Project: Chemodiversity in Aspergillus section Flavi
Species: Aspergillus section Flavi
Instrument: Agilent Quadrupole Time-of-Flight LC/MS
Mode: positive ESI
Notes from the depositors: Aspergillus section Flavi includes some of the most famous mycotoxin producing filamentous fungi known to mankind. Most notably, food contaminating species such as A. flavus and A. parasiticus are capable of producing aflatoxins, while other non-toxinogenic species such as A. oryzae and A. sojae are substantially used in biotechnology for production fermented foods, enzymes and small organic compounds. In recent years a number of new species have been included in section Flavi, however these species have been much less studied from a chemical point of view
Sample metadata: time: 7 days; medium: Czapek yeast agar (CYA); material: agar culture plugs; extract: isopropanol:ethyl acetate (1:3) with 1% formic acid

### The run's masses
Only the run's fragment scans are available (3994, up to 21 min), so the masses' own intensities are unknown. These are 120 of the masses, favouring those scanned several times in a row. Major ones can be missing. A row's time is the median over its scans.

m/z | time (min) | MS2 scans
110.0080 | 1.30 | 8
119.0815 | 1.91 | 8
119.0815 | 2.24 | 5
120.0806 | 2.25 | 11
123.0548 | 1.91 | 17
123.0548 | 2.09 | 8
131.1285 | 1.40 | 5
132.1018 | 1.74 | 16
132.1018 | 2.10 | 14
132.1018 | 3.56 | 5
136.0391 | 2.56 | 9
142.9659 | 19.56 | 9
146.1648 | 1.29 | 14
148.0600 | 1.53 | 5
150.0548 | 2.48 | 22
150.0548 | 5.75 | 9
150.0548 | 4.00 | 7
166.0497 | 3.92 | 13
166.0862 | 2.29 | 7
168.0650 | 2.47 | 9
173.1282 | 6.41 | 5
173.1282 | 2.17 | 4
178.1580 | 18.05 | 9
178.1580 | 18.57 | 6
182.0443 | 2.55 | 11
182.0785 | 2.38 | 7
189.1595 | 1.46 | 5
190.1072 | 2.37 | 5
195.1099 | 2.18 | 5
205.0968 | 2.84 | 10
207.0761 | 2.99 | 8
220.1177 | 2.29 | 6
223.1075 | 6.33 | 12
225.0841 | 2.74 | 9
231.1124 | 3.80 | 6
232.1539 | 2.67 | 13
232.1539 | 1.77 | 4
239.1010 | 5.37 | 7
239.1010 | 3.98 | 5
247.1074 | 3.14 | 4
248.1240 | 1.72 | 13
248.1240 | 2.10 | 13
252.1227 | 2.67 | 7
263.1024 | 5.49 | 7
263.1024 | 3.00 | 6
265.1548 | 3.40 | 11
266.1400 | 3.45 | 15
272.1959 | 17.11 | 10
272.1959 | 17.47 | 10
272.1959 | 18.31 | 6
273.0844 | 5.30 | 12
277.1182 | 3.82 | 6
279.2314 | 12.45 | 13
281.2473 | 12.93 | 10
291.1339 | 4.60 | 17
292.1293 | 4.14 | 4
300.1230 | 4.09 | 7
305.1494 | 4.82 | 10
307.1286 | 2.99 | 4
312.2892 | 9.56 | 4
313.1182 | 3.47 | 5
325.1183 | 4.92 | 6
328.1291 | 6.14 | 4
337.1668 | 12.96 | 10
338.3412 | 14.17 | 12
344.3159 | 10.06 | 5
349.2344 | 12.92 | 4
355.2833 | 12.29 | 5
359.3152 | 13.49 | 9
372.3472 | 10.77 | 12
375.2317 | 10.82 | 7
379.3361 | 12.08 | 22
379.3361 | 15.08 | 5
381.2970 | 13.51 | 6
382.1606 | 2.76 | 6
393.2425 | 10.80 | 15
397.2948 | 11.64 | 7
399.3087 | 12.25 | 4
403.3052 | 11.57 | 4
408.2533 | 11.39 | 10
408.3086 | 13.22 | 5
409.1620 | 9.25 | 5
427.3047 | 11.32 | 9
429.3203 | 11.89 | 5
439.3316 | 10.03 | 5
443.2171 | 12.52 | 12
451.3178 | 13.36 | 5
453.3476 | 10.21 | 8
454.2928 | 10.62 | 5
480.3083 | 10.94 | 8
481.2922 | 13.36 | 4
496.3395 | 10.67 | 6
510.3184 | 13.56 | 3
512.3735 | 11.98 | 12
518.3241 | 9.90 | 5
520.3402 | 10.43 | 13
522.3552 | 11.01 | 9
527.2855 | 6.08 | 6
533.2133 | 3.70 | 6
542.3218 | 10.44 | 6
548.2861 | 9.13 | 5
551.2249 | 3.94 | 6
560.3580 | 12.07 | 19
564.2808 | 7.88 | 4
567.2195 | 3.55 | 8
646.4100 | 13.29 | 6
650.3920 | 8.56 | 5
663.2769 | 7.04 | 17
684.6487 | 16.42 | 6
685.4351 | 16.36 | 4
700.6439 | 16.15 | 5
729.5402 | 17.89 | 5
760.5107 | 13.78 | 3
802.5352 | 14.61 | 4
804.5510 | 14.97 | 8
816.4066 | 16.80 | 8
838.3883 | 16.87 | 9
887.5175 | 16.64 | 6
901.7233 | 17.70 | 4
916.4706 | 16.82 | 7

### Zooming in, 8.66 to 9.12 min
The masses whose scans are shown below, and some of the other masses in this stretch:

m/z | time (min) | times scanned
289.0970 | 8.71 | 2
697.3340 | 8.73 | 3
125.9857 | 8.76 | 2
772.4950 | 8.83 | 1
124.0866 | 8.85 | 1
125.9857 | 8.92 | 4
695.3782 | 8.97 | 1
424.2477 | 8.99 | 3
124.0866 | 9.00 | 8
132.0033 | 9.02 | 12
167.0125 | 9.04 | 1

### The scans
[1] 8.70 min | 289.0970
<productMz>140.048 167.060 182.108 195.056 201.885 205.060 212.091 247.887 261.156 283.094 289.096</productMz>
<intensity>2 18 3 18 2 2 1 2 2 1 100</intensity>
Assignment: Likely formula C18H12N2O2 ([M+H]+, ion C18H13N2O2+).
Peak formulas, by exact mass:
- 167.060: C11H7N2+ (loss of C7H6O2)
- 195.056: C12H7N2O+ (loss of C6H6O)
- 289.096: C18H13N2O2+ precursor
Ranked candidates for C18H12N2O2 [M+H]+:
- Eudistomin y1, O=C(c1ccc(O)cc1)c1nccc2c1[nH]c1ccccc12 (0.17)
- phenyl 2-cyano-2-(1H-quinolin-2-ylidene)acetate, N#CC(C(=O)Oc1ccccc1)=C1C=Cc2ccccc2N1 (0.11)
- not listed (0.72)

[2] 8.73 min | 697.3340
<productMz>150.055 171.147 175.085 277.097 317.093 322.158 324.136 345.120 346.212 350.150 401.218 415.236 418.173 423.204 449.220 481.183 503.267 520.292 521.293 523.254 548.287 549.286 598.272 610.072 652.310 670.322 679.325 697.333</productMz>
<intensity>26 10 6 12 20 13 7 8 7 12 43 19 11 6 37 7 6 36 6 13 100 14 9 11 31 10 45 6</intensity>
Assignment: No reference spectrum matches. Formula candidates: C37H49N2O11+, score 0.32. Mass differences fit H2O to 679.325, CH3NO to 652.310.

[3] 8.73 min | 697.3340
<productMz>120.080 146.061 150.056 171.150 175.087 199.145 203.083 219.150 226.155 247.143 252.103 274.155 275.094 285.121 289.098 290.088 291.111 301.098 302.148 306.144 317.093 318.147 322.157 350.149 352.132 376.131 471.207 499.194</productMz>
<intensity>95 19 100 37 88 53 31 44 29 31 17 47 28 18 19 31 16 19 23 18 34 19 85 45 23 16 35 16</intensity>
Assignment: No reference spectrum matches. Formula: undetermined. Fragments with one fitting formula: 120.080 C8H10N+. Often a marker: 120.080 (phenylalanine immonium); isomers are possible.

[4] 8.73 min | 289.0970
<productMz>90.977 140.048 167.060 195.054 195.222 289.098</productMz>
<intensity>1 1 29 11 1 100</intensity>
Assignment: Likely formula C18H12N2O2 ([M+H]+, ion C18H13N2O2+).
Peak formulas, by exact mass:
- 167.060: C11H7N2+ (loss of C7H6O2)
- 195.054: C12H7N2O+ (loss of C6H6O)
- 289.098: C18H13N2O2+ precursor
Ranked candidates for C18H12N2O2 [M+H]+:
- Eudistomin y1, O=C(c1ccc(O)cc1)c1nccc2c1[nH]c1ccccc12 (0.27)
- phenyl 9H-pyrido[3,4-b]indole-3-carboxylate, O=C(Oc1ccccc1)c1cc2c(cn1)[nH]c1ccccc12 (0.08)
- phenyl 2-cyano-2-(1H-quinolin-2-ylidene)acetate, N#CC(C(=O)Oc1ccccc1)=C1C=Cc2ccccc2N1 (0.06)
- not listed (0.59)

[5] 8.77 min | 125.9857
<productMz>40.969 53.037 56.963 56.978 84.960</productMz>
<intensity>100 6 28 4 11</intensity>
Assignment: Reads as inorganic or metal-containing ion.

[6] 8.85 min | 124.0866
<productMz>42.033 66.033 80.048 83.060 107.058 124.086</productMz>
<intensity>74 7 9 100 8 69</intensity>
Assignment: The ion is C6H10N3+. A better scan would help confirm this.
Peak formulas, by exact mass:
- 66.033: C4H4N+ (loss of C2H6N2)
- 80.048: C5H6N+ (loss of CH4N2)
- 83.060: C4H7N2+ (loss of C2H3N)
- 124.086: C6H10N3+ precursor

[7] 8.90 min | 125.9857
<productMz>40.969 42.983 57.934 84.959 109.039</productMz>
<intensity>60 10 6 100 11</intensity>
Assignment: Reads as inorganic or metal-containing ion. A better scan would help confirm this.

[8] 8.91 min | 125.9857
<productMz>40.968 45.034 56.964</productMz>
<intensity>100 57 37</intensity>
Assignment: Reads as inorganic or metal-containing ion.

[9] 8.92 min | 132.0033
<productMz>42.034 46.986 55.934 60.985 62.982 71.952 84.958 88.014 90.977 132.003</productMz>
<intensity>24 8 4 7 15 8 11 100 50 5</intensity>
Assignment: Likely salt cluster ion: C3H4NO2Na2+. A better scan would help confirm this.

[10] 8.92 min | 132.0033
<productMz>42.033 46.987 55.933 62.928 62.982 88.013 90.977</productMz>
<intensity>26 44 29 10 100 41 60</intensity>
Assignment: Reads as inorganic or metal-containing ion.

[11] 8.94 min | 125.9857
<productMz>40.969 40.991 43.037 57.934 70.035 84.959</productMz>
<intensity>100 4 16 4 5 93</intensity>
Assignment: Reads as inorganic or metal-containing ion. A better scan would help confirm this.

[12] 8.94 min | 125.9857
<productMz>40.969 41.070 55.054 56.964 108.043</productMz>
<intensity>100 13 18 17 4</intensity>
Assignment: Reads as inorganic or metal-containing ion. A better scan would help confirm this.

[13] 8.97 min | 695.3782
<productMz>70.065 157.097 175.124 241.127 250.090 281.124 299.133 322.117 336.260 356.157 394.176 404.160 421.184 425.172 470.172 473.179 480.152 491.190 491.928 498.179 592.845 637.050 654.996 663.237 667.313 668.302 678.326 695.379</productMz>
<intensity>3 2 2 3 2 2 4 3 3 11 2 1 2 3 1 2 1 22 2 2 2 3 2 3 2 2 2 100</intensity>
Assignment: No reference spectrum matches. Formula: undetermined. Fragments with one fitting formula: 70.065 C4H8N+. Often a marker: 70.065 (proline immonium); isomers are possible.

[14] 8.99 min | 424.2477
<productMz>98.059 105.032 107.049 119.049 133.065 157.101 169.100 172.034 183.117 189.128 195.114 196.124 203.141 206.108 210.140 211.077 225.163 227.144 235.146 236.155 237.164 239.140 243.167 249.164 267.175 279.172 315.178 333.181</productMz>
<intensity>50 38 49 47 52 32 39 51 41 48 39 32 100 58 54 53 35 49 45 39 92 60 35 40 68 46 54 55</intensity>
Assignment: Ion formula probably C26H34NO4+. A better scan would help confirm this.
Peak formulas, by exact mass:
- 98.059: C5H8NO+
- 107.049: C7H7O+
- 119.049: C8H7O+
- 157.101: C12H13+
- 169.100: C13H13+
- 183.117: C14H15+
- 189.128: C13H17O+
- 196.124: C15H16+•
- 203.141: C14H19O+
- 206.108: C16H14+•
- 210.140: C16H18+•
- 225.163: C17H21+ (loss of C9H13NO4)
- 227.144: C16H19O+ (loss of C10H15NO3)
- 236.155: C18H20+•
- 237.164: C18H21+ (loss of C8H13NO4)
- 249.164: C19H21+ (loss of C7H13NO4)
- 267.175: C19H23O+ (loss of C7H11NO3)

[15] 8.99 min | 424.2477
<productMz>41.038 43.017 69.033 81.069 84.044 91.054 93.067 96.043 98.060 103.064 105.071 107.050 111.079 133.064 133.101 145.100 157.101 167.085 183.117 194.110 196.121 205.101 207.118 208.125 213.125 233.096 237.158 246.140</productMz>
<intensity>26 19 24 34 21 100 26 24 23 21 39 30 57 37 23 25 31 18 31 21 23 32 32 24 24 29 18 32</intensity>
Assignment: Ion formula probably C26H34NO4+. A better scan would help confirm this.
Peak formulas, by exact mass:
- 41.038: C3H5+
- 69.033: C4H5O+
- 81.069: C6H9+
- 84.044: C4H6NO+
- 91.054: C7H7+
- 96.043: C5H6NO+
- 98.060: C5H8NO+
- 107.050: C7H7O+
- 133.064: C9H9O+
- 133.101: C10H13+
- 157.101: C12H13+
- 167.085: C13H11+
- 183.117: C14H15+
- 205.101: C16H13+
- 208.125: C16H16+•
- 233.096: C17H13O+ (loss of C9H21NO3)
- 246.140: C19H18+•

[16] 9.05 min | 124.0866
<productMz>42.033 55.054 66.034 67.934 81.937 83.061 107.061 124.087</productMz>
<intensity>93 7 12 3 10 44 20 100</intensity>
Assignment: The ion is C6H10N3+.
Peak formulas, by exact mass:
- 42.033: C2H4N+ (loss of C4H6N2)
- 55.054: C4H7+ (loss of C2H3N3)
- 66.034: C4H4N+ (loss of C2H6N2)
- 83.061: C4H7N2+ (loss of C2H3N)
- 107.061: C6H7N2+ (loss of NH3)
- 124.087: C6H10N3+ precursor

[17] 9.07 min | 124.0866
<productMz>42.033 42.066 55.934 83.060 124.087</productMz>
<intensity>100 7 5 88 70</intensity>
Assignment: The ion is C6H10N3+.
Peak formulas, by exact mass:
- 42.033: C2H4N+ (loss of C4H6N2)
- 83.060: C4H7N2+ (loss of C2H3N)
- 124.087: C6H10N3+ precursor

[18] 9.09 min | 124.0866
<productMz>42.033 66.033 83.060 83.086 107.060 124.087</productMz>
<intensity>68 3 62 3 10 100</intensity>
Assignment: The ion is C6H10N3+.
Peak formulas, by exact mass:
- 42.033: C2H4N+ (loss of C4H6N2)
- 66.033: C4H4N+ (loss of C2H6N2)
- 83.060: C4H7N2+ (loss of C2H3N)
- 107.060: C6H7N2+ (loss of NH3)
- 124.087: C6H10N3+ precursor

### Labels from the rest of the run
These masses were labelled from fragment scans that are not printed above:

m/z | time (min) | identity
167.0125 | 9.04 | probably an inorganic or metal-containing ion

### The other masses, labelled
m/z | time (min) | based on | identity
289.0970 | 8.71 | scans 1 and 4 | probably C18H12N2O2 [M+H]+
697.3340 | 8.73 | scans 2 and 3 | unlabelled
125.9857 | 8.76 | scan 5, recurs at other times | probably an inorganic or metal-containing ion (perhaps background, or a peak's tail)
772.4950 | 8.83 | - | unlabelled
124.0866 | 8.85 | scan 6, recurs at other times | probably C6H10N3+ (perhaps background, or a peak's tail)
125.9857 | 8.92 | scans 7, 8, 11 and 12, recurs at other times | probably an inorganic or metal-containing ion (perhaps background, or a peak's tail)
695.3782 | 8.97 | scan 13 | unlabelled
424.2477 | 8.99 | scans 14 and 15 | tentatively C26H34NO4+
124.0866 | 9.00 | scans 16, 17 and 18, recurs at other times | C6H10N3+ (perhaps background, or a peak's tail)
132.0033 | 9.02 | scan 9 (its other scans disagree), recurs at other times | probably a salt cluster ion (perhaps background, or a peak's tail)